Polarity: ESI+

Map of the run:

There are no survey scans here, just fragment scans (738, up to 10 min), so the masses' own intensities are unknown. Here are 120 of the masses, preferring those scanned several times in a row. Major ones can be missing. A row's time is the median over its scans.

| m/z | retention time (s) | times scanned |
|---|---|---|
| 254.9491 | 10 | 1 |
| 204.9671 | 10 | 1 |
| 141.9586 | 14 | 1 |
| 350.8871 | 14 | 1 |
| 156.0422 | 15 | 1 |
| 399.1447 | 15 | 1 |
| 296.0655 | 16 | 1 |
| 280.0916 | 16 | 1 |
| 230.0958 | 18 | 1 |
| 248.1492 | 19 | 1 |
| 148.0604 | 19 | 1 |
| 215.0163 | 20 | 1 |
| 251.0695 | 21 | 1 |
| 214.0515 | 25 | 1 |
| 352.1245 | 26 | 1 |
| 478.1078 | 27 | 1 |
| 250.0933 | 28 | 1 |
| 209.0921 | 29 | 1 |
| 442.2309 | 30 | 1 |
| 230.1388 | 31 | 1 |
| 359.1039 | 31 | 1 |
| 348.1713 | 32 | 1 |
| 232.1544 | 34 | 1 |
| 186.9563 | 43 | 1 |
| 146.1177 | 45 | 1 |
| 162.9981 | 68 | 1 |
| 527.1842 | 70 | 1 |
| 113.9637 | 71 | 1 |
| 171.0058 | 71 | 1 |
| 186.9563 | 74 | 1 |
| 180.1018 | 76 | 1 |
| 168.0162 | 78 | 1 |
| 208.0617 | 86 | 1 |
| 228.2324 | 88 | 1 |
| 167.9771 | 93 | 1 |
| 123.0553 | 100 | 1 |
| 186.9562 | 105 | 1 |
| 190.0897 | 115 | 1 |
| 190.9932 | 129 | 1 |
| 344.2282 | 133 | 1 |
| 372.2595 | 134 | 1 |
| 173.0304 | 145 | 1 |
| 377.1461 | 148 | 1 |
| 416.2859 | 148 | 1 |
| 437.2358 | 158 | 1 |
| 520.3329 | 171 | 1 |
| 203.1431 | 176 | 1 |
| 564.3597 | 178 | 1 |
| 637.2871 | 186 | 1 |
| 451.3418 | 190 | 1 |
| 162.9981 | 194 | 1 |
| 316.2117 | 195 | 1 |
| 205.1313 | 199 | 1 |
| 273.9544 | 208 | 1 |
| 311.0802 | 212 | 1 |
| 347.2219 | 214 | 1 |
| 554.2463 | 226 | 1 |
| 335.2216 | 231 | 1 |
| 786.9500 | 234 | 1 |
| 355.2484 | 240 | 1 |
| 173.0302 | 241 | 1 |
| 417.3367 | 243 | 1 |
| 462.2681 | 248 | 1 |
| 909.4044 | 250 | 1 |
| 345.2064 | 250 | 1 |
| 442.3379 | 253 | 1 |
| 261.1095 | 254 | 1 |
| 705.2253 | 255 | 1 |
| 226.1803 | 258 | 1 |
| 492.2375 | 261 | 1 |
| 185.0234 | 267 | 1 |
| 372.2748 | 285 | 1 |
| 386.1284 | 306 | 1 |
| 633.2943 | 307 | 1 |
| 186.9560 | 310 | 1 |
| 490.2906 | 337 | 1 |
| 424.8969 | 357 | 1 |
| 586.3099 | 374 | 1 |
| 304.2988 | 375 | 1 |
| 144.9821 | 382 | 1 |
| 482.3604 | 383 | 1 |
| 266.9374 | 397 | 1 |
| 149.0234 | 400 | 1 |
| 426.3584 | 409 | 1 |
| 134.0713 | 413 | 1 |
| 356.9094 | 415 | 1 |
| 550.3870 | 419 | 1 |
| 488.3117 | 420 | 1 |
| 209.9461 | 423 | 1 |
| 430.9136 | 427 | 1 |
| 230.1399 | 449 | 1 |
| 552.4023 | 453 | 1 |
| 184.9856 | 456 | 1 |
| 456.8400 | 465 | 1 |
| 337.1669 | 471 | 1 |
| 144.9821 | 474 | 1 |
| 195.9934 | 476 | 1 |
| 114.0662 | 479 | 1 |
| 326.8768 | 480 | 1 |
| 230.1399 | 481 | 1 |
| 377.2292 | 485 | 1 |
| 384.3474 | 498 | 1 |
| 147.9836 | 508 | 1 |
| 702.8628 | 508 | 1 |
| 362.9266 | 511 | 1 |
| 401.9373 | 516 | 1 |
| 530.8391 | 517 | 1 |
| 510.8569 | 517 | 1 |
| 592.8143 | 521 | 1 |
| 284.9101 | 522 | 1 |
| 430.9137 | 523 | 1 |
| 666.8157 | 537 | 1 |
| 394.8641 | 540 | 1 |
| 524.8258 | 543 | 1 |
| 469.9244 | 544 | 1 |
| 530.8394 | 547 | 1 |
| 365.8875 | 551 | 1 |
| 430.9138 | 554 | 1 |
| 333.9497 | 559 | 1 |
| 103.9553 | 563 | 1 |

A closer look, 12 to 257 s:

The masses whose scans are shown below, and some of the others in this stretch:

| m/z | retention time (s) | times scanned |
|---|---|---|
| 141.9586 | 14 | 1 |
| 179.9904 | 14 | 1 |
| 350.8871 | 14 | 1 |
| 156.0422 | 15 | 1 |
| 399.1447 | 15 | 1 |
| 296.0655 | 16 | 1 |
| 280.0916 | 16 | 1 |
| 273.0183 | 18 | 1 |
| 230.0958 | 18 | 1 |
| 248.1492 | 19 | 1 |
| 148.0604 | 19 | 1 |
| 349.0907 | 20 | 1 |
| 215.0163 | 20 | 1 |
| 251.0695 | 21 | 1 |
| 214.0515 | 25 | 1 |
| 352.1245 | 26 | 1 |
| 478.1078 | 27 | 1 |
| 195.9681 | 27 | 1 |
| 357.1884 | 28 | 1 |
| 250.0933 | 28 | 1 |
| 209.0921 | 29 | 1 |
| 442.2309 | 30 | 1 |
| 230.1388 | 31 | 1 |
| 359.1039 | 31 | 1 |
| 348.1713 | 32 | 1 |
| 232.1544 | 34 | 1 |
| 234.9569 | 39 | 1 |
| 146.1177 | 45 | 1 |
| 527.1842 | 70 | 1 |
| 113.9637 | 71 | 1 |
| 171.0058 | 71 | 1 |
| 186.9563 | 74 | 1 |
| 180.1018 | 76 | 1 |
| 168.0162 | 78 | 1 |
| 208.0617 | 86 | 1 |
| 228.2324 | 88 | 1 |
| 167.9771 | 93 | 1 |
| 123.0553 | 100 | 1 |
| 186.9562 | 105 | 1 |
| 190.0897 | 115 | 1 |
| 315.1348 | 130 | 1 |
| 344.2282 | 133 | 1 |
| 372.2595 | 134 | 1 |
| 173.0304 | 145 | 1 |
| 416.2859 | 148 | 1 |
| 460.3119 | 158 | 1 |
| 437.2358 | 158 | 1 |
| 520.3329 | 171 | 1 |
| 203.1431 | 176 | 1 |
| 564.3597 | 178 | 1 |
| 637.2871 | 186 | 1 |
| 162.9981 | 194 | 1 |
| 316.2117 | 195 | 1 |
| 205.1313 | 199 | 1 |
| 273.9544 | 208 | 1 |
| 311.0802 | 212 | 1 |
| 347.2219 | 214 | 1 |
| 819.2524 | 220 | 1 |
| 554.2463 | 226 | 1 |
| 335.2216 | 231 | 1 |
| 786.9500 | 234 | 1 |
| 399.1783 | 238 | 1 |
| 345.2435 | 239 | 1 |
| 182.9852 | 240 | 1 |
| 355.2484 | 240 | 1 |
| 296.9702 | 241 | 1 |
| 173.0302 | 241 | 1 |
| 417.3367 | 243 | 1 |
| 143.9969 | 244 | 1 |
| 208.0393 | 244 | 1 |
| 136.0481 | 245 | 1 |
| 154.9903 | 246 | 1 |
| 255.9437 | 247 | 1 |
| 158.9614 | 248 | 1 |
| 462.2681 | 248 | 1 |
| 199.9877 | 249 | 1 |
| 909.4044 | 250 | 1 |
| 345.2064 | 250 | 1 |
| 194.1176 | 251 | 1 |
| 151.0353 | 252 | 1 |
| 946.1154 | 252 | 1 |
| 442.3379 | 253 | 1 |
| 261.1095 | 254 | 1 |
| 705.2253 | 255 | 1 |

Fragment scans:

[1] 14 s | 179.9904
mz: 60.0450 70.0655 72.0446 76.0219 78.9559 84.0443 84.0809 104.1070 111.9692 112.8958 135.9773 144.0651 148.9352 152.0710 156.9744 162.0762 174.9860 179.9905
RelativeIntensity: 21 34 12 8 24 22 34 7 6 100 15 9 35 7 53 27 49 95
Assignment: Reads as inorganic or metal-containing ion. A better scan would help confirm this. (p = 0.78)

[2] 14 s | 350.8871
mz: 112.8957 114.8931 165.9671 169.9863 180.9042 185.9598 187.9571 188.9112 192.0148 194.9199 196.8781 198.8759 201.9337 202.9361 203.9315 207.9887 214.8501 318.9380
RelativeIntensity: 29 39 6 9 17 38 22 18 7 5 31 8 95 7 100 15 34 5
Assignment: Reads as inorganic or metal-containing ion. (p = 0.80)

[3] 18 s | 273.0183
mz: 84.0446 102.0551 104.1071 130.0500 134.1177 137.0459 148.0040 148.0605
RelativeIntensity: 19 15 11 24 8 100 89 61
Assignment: Ion formula probably C4H14N2NaO6S2+. This ion alone may not settle the call.

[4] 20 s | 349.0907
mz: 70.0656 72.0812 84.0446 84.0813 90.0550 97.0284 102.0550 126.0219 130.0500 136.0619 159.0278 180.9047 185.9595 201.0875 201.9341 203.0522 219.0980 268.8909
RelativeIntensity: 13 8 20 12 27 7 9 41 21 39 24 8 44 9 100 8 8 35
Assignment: Fragments with one fitting formula: 136.0619 C5H6N5+, 130.0500 C5H8NO3+, 90.0550 C3H8NO2+, 84.0446 C4H6NO+, 70.0656 C4H8N+. Commonly read as 136.0619 (protonated adenine), 84.0446 (glutamate or glutamine fragment), though other structures fit. Formula: undetermined. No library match.

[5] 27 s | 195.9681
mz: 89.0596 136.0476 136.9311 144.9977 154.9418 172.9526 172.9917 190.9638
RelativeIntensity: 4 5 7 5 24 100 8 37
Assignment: Reads as inorganic or metal-containing ion. (p = 0.80)

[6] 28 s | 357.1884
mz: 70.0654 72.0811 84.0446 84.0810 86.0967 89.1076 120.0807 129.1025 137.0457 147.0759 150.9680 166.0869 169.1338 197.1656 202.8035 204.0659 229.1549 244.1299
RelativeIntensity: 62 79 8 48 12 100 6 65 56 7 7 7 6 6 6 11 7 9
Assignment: Fragments with one fitting formula: 137.0457 C5H5N4O+, 129.1025 C6H13N2O+, 89.1076 C4H13N2+, 72.0811 C4H10N+, 70.0654 C4H8N+. Commonly read as 70.0654 (proline immonium), though other structures fit. Formula candidates: C14H25N6O5+, score 0.42. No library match.

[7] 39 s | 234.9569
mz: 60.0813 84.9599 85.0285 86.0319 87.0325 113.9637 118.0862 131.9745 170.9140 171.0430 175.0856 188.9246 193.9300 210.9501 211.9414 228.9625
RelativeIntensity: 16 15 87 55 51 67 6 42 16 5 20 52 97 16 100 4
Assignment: Reads as inorganic or metal-containing ion. A better scan would help confirm this. (p = 0.78)

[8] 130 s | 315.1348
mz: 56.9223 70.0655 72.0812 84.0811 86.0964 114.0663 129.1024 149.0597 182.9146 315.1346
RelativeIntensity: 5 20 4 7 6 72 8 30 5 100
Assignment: Fragments with one fitting formula: 129.1024 C6H13N2O+, 114.0663 C4H8N3O+, 86.0964 C5H12N+, 84.0811 C5H10N+, 70.0655 C4H8N+. Commonly read as 70.0655 (proline immonium), though other structures fit. Formula: undetermined. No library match.

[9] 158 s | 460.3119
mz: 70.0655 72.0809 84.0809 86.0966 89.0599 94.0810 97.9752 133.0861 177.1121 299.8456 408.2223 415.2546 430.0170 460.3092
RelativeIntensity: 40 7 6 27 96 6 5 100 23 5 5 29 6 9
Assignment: Neutral losses: C2H7N to 415.2546. Ion formula probably C20H46NO10+. (p = 0.88) Class: Organooxygen compounds.

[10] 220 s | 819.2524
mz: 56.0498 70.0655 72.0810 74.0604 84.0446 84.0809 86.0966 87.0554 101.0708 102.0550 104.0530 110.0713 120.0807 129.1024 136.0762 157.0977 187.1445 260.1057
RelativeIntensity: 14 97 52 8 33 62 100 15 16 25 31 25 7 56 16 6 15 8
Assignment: Fragments with one fitting formula: 129.1024 C6H13N2O+, 86.0966 C5H12N+, 84.0809 C5H10N+, 72.0810 C4H10N+, 70.0655 C4H8N+. Commonly read as 86.0966 (leucine or isoleucine immonium), 84.0809 (lysine or pipecolate immonium), 70.0655 (proline immonium), though other structures fit. Formula: undetermined. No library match.

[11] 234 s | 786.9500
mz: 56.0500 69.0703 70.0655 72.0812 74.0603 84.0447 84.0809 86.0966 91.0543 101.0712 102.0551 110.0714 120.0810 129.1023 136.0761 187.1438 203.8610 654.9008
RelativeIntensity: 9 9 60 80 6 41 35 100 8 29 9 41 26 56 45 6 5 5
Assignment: Fragments with one fitting formula: 136.0761 C8H10NO+, 129.1023 C6H13N2O+, 86.0966 C5H12N+, 72.0812 C4H10N+, 70.0655 C4H8N+. Commonly read as 136.0761 (tyrosine immonium), 86.0966 (leucine or isoleucine immonium), 70.0655 (proline immonium), though other structures fit. Formula: undetermined. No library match.

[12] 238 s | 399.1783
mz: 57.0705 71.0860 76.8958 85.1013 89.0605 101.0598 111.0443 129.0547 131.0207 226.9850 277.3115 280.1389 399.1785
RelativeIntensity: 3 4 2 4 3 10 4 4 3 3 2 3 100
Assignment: Ion formula probably C21H28NaO6+. A better scan would help confirm this. (p = 0.74)

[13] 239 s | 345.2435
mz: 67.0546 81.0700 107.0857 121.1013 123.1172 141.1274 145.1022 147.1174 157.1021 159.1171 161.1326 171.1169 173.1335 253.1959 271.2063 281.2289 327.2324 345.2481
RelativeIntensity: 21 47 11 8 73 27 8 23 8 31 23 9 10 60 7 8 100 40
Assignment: Neutral losses: H2O to 327.2324. Ion formula probably C22H33O3+. A better scan would help confirm this. (p = 0.88)

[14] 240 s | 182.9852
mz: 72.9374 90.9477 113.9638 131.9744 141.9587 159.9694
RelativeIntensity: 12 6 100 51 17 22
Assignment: Reads as inorganic or metal-containing ion. (p = 0.80)

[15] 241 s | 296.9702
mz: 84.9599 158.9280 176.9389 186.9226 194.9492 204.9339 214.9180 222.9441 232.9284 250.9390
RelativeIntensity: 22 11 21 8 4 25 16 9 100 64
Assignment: Reads as inorganic or metal-containing ion. (p = 0.80)

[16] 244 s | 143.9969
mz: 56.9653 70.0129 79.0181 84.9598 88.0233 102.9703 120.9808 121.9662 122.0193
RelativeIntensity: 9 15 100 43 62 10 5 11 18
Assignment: Reads as inorganic or metal-containing ion. A better scan would help confirm this. (p = 0.78)

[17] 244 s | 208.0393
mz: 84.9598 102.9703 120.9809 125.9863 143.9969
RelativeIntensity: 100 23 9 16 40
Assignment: Probably not a sample metabolite as such: calcium adduct ion, CaC7H10N3O2+. (p = 0.80)

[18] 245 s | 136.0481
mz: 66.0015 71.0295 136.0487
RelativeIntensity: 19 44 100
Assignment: The ion is C4H7N3NaO+. This ion alone may not settle the call.

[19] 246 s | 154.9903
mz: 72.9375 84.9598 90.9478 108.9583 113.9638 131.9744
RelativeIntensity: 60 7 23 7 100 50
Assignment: Reads as inorganic or metal-containing ion. (p = 0.80)

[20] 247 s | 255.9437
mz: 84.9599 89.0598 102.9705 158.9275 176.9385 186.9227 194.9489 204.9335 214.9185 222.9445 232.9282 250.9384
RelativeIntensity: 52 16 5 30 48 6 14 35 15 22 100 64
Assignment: Reads as inorganic or metal-containing ion. (p = 0.80)

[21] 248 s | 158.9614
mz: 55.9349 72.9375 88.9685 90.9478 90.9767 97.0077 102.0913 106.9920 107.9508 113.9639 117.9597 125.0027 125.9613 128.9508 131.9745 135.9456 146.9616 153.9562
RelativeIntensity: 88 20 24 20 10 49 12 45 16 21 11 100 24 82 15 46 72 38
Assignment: Reads as salt cluster ion. (p = 0.80)

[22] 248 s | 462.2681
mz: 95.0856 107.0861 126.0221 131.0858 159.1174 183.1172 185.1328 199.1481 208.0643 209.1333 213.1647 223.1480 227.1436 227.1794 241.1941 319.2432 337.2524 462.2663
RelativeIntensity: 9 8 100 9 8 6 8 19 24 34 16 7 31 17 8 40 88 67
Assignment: Ion formula probably C26H40NO4S+. (p = 0.64)

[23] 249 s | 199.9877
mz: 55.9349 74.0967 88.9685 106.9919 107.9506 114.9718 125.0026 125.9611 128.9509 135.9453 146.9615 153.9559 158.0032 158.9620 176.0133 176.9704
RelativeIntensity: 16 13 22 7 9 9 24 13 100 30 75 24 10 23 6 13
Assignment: Reads as inorganic or metal-containing ion. (p = 0.80)

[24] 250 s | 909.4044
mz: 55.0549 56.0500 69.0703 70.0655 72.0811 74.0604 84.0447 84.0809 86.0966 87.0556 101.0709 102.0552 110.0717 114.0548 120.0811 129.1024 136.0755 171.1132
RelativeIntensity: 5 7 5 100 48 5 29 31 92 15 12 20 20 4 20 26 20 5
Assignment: Fragments with one fitting formula: 86.0966 C5H12N+, 84.0809 C5H10N+, 84.0447 C4H6NO+, 72.0811 C4H10N+, 70.0655 C4H8N+. Commonly read as 86.0966 (leucine or isoleucine immonium), 84.0809 (lysine or pipecolate immonium), 84.0447 (glutamate or glutamine fragment), though other structures fit. Formula: undetermined. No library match.

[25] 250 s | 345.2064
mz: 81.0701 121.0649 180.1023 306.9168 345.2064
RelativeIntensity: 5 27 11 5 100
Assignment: The ion is C21H29O4+. (p = 1.00)

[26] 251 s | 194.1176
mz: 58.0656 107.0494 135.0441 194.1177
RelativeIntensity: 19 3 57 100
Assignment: Neutral losses: C3H9N to 135.0441. [M]+ of C11H16NO2; best candidate, uncertain: (4-carboxyphenyl)methyl-trimethylazanium, C[N+](C)(C)Cc1ccc(C(=O)O)cc1. (p = 0.58).
Candidates for C11H16NO2 [M]+, with the chance of each:
- 0.58 (4-carboxyphenyl)methyl-trimethylazanium, C[N+](C)(C)Cc1ccc(C(=O)O)cc1
- 0.06 (3-carboxyphenyl)methyl-trimethylazanium, C[N+](C)(C)Cc1cccc(C(=O)O)c1
- 0.36 none of these

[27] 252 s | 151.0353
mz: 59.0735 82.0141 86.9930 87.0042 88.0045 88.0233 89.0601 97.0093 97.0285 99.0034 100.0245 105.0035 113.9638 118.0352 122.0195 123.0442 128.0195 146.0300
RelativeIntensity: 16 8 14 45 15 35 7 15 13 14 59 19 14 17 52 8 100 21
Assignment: Probably not a sample metabolite as such: magnesium adduct ion, MgC5H7N2O2+. (p = 0.64)

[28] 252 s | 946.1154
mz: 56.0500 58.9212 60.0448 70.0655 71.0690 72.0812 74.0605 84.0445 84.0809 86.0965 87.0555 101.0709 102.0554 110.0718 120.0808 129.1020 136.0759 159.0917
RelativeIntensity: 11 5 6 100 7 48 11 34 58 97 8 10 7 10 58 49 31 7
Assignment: Fragments with one fitting formula: 129.1020 C6H13N2O+, 120.0808 C8H10N+, 86.0965 C5H12N+, 84.0809 C5H10N+, 70.0655 C4H8N+. Commonly read as 120.0808 (phenylalanine immonium), 86.0965 (leucine or isoleucine immonium), 84.0809 (lysine or pipecolate immonium), though other structures fit. Formula: undetermined. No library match.

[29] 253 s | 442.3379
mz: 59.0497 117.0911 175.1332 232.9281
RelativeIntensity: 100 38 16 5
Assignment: Likely PPG (7), CC(O)COC(C)COC(C)COC(C)COC(C)COC(C)COC(C)CO (C21H44O8, [M+NH4]+). (p = 0.84). Class: Organooxygen compounds.
Candidates for C21H44O8 [M+NH4]+, with the chance of each:
- 0.84 PPG (7), CC(O)COC(C)COC(C)COC(C)COC(C)COC(C)COC(C)CO
- 0.03 CC(O)COCC(C)OCC(C)OCC(C)OCC(C)OCC(C)OCC(C)O
- 0.13 none of these

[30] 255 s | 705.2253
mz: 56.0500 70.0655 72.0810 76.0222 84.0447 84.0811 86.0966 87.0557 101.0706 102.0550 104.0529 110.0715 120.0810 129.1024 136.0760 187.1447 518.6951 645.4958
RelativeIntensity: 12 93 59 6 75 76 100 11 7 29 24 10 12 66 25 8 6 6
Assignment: Fragments with one fitting formula: 129.1024 C6H13N2O+, 86.0966 C5H12N+, 84.0811 C5H10N+, 84.0447 C4H6NO+, 70.0655 C4H8N+. Commonly read as 86.0966 (leucine or isoleucine immonium), 84.0811 (lysine or pipecolate immonium), 84.0447 (glutamate or glutamine fragment), though other structures fit. Formula: undetermined. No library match.

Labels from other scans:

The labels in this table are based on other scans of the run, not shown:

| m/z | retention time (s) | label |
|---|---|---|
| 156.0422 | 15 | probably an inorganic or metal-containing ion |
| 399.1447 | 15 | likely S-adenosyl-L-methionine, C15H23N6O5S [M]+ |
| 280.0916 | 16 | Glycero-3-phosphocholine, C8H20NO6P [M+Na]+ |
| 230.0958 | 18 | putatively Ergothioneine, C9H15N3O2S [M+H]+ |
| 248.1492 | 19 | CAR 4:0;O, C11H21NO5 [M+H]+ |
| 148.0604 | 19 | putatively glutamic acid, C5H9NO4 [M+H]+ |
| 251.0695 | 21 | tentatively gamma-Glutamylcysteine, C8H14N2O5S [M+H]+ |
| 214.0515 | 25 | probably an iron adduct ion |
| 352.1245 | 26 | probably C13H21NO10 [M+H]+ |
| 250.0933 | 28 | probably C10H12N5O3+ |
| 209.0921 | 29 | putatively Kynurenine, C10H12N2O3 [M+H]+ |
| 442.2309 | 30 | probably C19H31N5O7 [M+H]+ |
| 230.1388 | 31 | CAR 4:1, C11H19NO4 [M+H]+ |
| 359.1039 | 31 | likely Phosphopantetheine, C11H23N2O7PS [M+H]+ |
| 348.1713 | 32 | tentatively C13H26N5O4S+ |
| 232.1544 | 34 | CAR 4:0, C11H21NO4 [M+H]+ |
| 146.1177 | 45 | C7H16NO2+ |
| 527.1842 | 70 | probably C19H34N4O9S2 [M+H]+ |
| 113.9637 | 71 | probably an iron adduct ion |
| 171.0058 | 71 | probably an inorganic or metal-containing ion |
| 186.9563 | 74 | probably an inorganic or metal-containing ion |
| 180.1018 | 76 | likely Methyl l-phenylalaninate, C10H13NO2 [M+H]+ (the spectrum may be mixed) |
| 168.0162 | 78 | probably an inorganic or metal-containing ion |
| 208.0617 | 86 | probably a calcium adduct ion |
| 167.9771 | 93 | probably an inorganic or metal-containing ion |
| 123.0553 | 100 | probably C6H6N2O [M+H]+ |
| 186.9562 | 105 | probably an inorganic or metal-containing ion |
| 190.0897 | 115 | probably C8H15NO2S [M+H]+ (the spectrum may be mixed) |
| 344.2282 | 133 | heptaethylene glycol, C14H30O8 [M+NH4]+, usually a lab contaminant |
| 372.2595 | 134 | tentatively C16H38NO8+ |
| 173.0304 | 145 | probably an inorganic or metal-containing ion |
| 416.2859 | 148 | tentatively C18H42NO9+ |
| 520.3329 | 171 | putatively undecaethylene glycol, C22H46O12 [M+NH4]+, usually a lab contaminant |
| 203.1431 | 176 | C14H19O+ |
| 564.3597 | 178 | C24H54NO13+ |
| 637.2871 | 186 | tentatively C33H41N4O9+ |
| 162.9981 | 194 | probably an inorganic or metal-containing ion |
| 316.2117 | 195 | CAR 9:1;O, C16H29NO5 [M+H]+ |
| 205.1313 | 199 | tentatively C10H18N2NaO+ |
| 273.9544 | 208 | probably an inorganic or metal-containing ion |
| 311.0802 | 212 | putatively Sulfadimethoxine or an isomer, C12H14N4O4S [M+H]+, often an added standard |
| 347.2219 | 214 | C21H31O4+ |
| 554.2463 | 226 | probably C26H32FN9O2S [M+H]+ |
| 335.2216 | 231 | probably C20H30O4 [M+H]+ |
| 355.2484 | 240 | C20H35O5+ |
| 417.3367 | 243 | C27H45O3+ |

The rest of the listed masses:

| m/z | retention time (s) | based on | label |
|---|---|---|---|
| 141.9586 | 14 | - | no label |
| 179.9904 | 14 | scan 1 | probably an inorganic or metal-containing ion |
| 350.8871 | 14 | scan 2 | probably an inorganic or metal-containing ion |
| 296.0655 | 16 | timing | probably [M+K]+ of the molecule that gives 280.0916 (Glycero-3-phosphocholine) |
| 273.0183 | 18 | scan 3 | tentatively C4H14N2NaO6S2+ |
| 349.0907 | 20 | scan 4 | no label |
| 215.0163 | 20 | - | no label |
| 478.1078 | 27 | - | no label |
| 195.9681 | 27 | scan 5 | probably an inorganic or metal-containing ion |
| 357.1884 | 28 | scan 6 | no label |
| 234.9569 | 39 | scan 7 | probably an inorganic or metal-containing ion |
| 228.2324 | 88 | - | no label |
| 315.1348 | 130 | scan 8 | no label |
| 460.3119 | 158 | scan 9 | tentatively C20H46NO10+ |
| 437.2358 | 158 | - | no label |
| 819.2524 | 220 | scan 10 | no label |
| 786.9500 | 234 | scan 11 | no label |
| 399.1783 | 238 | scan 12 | tentatively C21H28NaO6+ |
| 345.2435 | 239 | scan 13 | tentatively C22H33O3+ |
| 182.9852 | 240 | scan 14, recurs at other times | probably an inorganic or metal-containing ion (perhaps background, or a peak's tail) |
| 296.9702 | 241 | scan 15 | probably an inorganic or metal-containing ion |
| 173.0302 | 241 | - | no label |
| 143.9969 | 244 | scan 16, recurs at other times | probably an inorganic or metal-containing ion (perhaps background, or a peak's tail) |
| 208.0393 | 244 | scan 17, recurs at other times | probably a calcium adduct ion (perhaps background, or a peak's tail) |
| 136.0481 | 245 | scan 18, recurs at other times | probably C4H7N3NaO+ (perhaps background, or a peak's tail) |
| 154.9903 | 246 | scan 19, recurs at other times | probably an inorganic or metal-containing ion (perhaps background, or a peak's tail) |
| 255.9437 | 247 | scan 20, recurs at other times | probably an inorganic or metal-containing ion (perhaps background, or a peak's tail) |
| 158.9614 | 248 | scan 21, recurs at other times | probably a salt cluster ion (perhaps background, or a peak's tail) |
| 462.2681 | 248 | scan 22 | tentatively C26H40NO4S+ |
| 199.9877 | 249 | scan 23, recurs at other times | probably an inorganic or metal-containing ion (perhaps background, or a peak's tail) |
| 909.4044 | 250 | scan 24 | no label |
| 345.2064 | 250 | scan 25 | C21H29O4+ |
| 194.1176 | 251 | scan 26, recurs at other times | tentatively (4-carboxyphenyl)methyl-trimethylazanium, C11H16NO2 [M]+, usually a lab contaminant (perhaps background, or a peak's tail) |
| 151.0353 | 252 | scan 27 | probably a magnesium adduct ion |
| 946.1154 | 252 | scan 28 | no label |
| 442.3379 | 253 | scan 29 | likely PPG (7), C21H44O8 [M+NH4]+, usually a lab contaminant |
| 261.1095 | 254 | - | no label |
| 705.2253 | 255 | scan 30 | no label |

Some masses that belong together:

- At 16 s, 2 masses probably come from one molecule, Glycero-3-phosphocholine (C8H20NO6P): 280.0916 [M+Na]+ and 296.0655 [M+K]+.